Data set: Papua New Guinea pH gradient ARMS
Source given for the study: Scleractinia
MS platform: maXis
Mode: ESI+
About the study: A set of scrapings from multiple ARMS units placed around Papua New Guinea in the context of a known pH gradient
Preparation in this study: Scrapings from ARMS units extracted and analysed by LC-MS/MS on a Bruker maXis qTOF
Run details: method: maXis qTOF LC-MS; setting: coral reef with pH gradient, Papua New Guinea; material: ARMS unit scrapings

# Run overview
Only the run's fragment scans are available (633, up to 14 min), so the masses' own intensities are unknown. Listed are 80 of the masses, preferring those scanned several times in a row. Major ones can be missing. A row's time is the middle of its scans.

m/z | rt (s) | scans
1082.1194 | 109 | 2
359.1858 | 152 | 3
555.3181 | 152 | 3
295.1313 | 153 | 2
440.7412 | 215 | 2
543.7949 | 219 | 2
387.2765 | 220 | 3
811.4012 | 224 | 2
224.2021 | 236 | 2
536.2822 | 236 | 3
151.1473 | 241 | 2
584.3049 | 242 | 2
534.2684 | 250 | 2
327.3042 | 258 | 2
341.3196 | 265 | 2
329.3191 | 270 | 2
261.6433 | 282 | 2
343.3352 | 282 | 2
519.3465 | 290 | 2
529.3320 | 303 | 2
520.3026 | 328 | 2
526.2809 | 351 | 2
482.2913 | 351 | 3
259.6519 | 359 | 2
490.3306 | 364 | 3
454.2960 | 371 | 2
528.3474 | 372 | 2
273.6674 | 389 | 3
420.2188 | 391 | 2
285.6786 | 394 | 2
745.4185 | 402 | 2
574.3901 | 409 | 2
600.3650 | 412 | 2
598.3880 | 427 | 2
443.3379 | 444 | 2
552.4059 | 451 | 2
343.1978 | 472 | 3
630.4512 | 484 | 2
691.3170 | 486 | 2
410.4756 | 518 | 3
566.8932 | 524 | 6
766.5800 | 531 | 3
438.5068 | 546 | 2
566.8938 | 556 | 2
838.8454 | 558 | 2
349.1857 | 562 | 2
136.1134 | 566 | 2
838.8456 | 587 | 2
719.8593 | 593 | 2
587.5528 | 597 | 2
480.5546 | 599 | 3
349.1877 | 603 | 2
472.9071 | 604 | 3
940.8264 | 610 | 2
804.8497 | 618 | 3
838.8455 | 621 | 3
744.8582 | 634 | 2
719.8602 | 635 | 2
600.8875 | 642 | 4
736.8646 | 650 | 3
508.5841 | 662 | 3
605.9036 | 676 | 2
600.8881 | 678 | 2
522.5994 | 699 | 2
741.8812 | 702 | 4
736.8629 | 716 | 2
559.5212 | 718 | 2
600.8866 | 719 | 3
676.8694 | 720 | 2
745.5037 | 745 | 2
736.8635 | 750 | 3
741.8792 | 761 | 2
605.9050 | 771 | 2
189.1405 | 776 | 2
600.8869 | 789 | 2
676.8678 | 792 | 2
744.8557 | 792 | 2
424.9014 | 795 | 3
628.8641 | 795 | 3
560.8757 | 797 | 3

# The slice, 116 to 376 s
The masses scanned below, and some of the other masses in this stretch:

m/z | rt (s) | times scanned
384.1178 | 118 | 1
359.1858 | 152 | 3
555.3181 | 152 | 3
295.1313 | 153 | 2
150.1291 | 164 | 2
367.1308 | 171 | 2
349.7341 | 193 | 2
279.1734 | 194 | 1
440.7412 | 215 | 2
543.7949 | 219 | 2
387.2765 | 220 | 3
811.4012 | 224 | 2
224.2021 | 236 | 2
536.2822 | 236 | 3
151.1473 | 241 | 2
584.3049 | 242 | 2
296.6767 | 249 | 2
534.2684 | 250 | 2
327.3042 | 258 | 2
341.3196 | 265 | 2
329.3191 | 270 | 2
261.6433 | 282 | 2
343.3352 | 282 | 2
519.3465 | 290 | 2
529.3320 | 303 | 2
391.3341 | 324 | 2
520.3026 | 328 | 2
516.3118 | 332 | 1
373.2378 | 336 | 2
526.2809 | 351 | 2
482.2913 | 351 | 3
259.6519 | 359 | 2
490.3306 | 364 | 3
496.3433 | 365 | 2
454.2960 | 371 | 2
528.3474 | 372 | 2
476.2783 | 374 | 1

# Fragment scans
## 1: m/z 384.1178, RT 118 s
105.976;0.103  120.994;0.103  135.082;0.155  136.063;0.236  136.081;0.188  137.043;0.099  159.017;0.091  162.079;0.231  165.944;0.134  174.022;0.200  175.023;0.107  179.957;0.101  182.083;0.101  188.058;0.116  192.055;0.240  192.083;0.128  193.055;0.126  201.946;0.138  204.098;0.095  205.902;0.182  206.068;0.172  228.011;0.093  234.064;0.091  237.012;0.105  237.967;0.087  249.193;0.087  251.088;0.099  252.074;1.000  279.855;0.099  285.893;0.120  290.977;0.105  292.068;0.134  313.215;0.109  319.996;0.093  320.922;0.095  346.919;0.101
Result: Tentatively S-N6-succinyladenosine, O=C(O)CC(Nc1ncnc2c1ncn2C1OC(CO)C(O)C1O)C(=O)O (C14H17N5O8, [M+H]+). Confidence 0.55.
Structure candidates for C14H17N5O8 [M+H]+, most likely first:
S-N6-succinyladenosine, O=C(O)CC(Nc1ncnc2c1ncn2C1OC(CO)C(O)C1O)C(=O)O: 0.55
something else: 0.45
Assigned peaks:
292.068 C11H10N5O5+
252.074 C9H10N5O4+
234.064 C9H8N5O3+
228.011 C8H6NO7+
204.098 C7H14N3O4+
193.055 C4H9N4O5+
174.022 C2H8NO8+
137.043 C4H9O5+
135.082 C9H11O+
105.976 CNO5+

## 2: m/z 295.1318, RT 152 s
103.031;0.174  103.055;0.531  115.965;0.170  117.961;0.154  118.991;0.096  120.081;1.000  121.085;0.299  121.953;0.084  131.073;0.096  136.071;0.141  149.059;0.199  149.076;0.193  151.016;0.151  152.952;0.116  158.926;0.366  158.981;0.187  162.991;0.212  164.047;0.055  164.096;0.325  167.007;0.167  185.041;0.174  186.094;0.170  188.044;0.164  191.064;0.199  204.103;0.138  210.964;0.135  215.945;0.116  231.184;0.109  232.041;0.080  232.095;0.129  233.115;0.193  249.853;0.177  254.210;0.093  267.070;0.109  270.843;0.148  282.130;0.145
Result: Ion formula probably C14H19N2O5+. This scan alone may not settle the call.

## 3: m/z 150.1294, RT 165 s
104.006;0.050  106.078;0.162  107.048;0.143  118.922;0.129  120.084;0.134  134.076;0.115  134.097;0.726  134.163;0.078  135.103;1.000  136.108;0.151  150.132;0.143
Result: Ion formula probably C10H16N+. This scan alone may not settle the call. Confidence 0.74.
Assigned peaks:
134.097 C9H12N+

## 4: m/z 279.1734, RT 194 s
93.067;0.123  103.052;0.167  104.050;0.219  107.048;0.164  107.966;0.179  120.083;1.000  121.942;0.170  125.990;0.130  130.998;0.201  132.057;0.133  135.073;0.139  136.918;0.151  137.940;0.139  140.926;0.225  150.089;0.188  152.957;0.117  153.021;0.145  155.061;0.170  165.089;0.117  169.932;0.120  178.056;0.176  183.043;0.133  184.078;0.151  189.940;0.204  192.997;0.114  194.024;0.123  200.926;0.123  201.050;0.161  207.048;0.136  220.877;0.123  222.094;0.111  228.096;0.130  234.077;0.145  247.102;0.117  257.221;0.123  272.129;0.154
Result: Ion formula probably C15H23N2O3+. This scan alone may not settle the call. Some main peaks are unassigned, so the spectrum may be mixed.

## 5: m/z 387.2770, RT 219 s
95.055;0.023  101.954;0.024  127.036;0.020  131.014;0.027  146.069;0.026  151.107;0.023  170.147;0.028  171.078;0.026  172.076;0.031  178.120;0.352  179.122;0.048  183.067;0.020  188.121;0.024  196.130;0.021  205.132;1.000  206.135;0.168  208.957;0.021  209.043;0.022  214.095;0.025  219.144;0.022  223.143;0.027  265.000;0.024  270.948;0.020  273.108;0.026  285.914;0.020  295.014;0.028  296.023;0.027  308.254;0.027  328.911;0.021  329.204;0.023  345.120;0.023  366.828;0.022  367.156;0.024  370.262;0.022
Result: Composition C20H36N4NaO2+; not identified further. This scan alone may not settle the call. Confidence 0.96.

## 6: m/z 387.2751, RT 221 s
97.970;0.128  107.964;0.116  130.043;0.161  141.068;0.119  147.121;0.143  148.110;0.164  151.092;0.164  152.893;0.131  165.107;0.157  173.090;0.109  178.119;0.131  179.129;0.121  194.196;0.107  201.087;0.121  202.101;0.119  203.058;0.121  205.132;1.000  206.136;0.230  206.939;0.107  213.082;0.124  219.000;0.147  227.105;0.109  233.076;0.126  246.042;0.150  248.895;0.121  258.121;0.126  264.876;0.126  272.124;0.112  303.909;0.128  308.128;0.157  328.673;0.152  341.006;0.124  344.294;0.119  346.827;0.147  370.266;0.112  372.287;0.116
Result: Composition C20H36N4NaO2+; not identified further. This scan alone may not settle the call. Some main peaks are unassigned, so the spectrum may be mixed.

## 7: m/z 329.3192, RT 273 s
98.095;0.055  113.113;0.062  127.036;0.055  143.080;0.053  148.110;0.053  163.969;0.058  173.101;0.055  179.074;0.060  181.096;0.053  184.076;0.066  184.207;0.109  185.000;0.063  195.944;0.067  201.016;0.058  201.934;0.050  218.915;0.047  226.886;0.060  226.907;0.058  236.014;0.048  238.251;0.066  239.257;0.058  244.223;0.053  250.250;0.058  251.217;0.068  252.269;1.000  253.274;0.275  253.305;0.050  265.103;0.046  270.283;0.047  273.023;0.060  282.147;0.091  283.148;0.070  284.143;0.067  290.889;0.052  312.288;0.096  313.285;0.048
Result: Ion formula probably C19H41N2O2+. This scan alone may not settle the call. Confidence 0.70.
Assigned peaks:
313.285 C18H37N2O2+
312.288 C19H38NO2+
252.269 C17H34N+
250.250 C17H32N+
238.251 C16H32N+
184.207 C12H26N+
148.110 C10H14N+
98.095 C6H12N+

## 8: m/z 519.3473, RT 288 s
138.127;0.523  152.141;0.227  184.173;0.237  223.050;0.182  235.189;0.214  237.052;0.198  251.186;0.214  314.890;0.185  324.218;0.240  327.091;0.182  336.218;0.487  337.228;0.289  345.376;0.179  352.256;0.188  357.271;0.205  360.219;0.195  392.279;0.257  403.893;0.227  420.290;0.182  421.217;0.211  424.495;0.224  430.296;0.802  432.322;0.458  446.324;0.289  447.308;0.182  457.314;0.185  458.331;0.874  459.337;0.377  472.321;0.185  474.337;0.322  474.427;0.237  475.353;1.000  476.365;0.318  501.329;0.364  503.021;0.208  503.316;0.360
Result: Ion formula probably C29H47N2O6+. This scan alone may not settle the call. Confidence 0.73.
Assigned peaks:
503.316 C28H43N2O6+
501.329 C29H45N2O5+
475.353 C28H47N2O4+
458.331 C28H44NO4+
447.308 C27H43O5+
446.324 C27H44NO4+
430.296 C26H40NO4+
420.290 C28H38NO2+
392.279 C23H38NO4+
360.219 C21H30NO4+
357.271 C19H37N2O4+
337.228 C15H33N2O6+
336.218 C19H30NO4+
324.218 C18H30NO4+
251.186 C12H27O5+
235.189 C12H27O4+
223.050 C13H7N2O2+
138.127 C9H16N+

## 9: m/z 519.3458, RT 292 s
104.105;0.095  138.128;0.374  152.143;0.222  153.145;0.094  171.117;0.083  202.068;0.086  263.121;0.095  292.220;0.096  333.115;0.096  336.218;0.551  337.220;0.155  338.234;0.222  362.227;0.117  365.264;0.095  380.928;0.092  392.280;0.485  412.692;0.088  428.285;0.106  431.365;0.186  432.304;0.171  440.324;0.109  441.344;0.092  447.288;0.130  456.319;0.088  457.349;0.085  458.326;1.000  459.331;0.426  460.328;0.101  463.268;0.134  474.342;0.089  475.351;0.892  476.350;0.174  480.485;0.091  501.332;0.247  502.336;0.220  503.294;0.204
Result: Ion C29H47N2O6+, likely [M+H]+ of C29H46N2O6; structure open. Confidence 0.75.
Assigned peaks:
501.332 C29H45N2O5+
475.351 C28H47N2O4+
458.326 C28H44NO4+
447.288 C25H39N2O5+
441.344 C28H45N2O2+
431.365 C27H47N2O2+
392.280 C23H38NO4+
362.227 C21H32NO4+
336.218 C19H30NO4+
263.121 C10H19N2O6+
171.117 C13H15+
152.143 C10H18N+
138.128 C9H16N+
104.105 C5H14NO+

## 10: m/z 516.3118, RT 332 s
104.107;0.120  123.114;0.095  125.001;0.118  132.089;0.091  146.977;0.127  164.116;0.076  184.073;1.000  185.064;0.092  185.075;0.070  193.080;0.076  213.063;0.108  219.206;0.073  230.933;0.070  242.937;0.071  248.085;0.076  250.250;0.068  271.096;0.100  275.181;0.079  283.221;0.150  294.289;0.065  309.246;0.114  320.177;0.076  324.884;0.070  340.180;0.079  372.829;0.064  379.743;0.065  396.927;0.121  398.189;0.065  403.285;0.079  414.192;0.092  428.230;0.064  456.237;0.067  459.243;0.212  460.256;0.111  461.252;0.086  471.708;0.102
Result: A weak lead: LPC 18:4, C26H46NO7P, [M+H]+. This scan alone may not settle the call. Confidence 0.52.
Assigned peaks:
403.285 C25H39O4+
275.181 C21H23+
250.250 C17H32N+
184.073 C5H15NO4P+
104.107 C5H14NO+

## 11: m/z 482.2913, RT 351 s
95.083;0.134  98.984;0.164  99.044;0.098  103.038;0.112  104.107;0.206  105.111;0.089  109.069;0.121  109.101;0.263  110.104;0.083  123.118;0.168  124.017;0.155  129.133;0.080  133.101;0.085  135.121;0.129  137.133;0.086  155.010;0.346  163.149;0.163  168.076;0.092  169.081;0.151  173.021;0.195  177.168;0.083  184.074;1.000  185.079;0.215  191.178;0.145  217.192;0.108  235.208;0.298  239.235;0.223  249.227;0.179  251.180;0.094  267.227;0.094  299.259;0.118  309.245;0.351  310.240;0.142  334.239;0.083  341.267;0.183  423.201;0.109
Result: Ion formula probably C22H45NO8P+. Another ion of the same compound would help confirm this. Confidence 0.58.
Assigned peaks:
341.267 C20H37O4+
334.239 C20H32NO3+
309.245 C19H33O3+
299.259 C18H35O3+
251.180 C19H23+
239.235 C16H31O+
217.192 C16H25+
191.178 C14H23+
168.076 C5H15NO3P+
163.149 C12H19+
155.010 C3H8O5P+
137.133 C10H17+
133.101 C10H13+
123.118 C9H15+
109.101 C8H13+
104.107 C5H14NO+
103.038 C4H7O3+
99.044 C5H7O2+
98.984 H4O4P+

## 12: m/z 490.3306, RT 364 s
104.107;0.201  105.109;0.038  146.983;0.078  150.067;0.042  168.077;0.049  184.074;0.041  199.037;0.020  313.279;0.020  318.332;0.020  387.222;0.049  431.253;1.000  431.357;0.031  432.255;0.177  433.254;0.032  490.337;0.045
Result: A weak lead: LPC O-15:0, C23H50NO6P, [M+Na]+. Confidence 0.58.
Assigned peaks:
431.253 C20H41NaO6P+
387.222 C18H37NaO5P+
104.107 C5H14NO+

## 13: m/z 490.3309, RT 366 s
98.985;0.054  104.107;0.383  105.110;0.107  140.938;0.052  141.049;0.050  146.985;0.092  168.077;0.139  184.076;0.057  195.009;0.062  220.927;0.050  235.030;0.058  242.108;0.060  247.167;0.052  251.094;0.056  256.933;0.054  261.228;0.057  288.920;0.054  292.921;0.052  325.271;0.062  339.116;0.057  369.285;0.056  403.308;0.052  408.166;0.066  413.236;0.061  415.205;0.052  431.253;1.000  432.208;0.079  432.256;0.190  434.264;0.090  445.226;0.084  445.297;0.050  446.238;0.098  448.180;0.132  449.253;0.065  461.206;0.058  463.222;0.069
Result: A weak lead: LPC O-15:0, C23H50NO6P, [M+Na]+. Confidence 0.52.
Assigned peaks:
434.264 C19H42NNaO6P+
431.253 C20H41NaO6P+
146.985 C4H4O4P+
104.107 C5H14NO+

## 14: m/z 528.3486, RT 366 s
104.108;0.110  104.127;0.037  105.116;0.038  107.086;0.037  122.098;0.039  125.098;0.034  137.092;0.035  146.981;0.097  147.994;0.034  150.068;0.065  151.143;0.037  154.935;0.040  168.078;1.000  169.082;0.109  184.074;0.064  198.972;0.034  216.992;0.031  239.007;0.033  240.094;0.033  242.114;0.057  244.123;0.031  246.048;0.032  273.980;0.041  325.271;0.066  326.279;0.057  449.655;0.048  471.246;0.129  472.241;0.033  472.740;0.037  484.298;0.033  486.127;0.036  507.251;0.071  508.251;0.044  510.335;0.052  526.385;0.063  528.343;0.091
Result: Ion formula probably C28H51NO6P+. Confidence 0.60.
Assigned peaks:
528.343 C28H51NO6P+ (precursor)
510.335 C28H49NO5P+
325.271 C20H37O3+
168.078 C5H15NO3P+
104.108 C5H14NO+

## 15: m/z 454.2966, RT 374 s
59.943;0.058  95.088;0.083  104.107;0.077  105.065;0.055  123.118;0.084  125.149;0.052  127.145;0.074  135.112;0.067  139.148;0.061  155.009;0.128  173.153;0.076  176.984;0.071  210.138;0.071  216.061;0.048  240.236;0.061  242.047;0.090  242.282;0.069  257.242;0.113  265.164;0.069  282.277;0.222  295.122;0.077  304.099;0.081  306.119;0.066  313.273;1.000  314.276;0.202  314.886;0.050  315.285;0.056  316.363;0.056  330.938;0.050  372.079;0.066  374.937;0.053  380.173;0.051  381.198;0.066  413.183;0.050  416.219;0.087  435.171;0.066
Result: A weak lead: LPE 16:0, C21H44NO7P, [M+H]+. Confidence 0.58.
Assigned peaks:
315.285 C19H39O3+
313.273 C19H37O3+
282.277 C18H36NO+
242.282 C16H36N+
216.061 C5H15NO6P+
173.153 C10H21O2+
155.009 C3H8O5P+
139.148 C10H19+
123.118 C9H15+
104.107 C5H14NO+

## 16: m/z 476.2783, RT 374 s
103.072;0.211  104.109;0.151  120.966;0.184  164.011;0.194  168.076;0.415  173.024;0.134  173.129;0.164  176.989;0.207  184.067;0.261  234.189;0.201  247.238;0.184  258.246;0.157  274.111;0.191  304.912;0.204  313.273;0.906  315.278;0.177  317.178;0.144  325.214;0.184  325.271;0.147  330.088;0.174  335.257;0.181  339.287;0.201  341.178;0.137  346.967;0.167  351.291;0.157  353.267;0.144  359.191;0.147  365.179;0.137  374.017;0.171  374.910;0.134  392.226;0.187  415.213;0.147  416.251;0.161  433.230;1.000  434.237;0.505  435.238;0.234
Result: Appears at about the same time as scan 15, and the two masses fit one molecule, C21H44NO7P, as [M+H]+ there and [M+Na]+ here. A weak lead: LPE 16:0, C21H44NO7P, [M+Na]+. Confidence 0.58.
Assigned peaks:
433.230 C19H39NaO7P+
416.251 C19H40NNaO5P+
353.267 C19H38NaO4+
339.287 C19H40NaO3+
335.257 C19H36NaO3+
313.273 C19H37O3+

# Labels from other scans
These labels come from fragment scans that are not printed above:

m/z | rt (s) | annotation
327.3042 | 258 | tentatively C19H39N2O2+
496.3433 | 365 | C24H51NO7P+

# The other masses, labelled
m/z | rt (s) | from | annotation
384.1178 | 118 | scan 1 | tentatively S-N6-succinyladenosine, C14H17N5O8 [M+H]+
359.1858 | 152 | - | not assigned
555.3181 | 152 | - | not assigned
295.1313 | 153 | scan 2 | tentatively C14H19N2O5+
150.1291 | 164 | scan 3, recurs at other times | tentatively C10H16N+ (perhaps background, or a peak's tail)
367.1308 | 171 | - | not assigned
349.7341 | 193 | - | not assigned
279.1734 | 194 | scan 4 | tentatively C15H23N2O3+ (the spectrum may be mixed)
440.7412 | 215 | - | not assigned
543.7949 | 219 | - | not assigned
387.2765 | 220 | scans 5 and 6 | probably C20H36N4NaO2+
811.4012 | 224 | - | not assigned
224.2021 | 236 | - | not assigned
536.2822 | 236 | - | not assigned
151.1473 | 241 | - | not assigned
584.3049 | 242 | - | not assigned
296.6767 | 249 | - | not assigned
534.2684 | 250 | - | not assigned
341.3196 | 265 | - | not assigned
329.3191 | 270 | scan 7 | tentatively C19H41N2O2+
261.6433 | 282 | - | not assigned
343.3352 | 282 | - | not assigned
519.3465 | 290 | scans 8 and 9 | probably C29H46N2O6 [M+H]+
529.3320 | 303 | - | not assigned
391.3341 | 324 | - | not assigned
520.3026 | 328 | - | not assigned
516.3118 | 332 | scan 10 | tentatively LPC 18:4, C26H46NO7P [M+H]+
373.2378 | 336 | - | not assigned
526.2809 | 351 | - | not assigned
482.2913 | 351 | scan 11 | tentatively C22H45NO8P+
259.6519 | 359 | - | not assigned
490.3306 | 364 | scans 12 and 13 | tentatively LPC O-15:0, C23H50NO6P [M+Na]+
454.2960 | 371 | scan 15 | tentatively LPE 16:0, C21H44NO7P [M+H]+
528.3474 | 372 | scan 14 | tentatively C28H51NO6P+
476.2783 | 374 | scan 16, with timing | probably [M+Na]+ of the molecule that gives 454.2960 (tentatively LPE 16:0)

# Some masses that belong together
- At 371 s, 2 masses probably come from one molecule, tentatively LPE 16:0 (C21H44NO7P): 454.2960 [M+H]+ and 476.2783 [M+Na]+.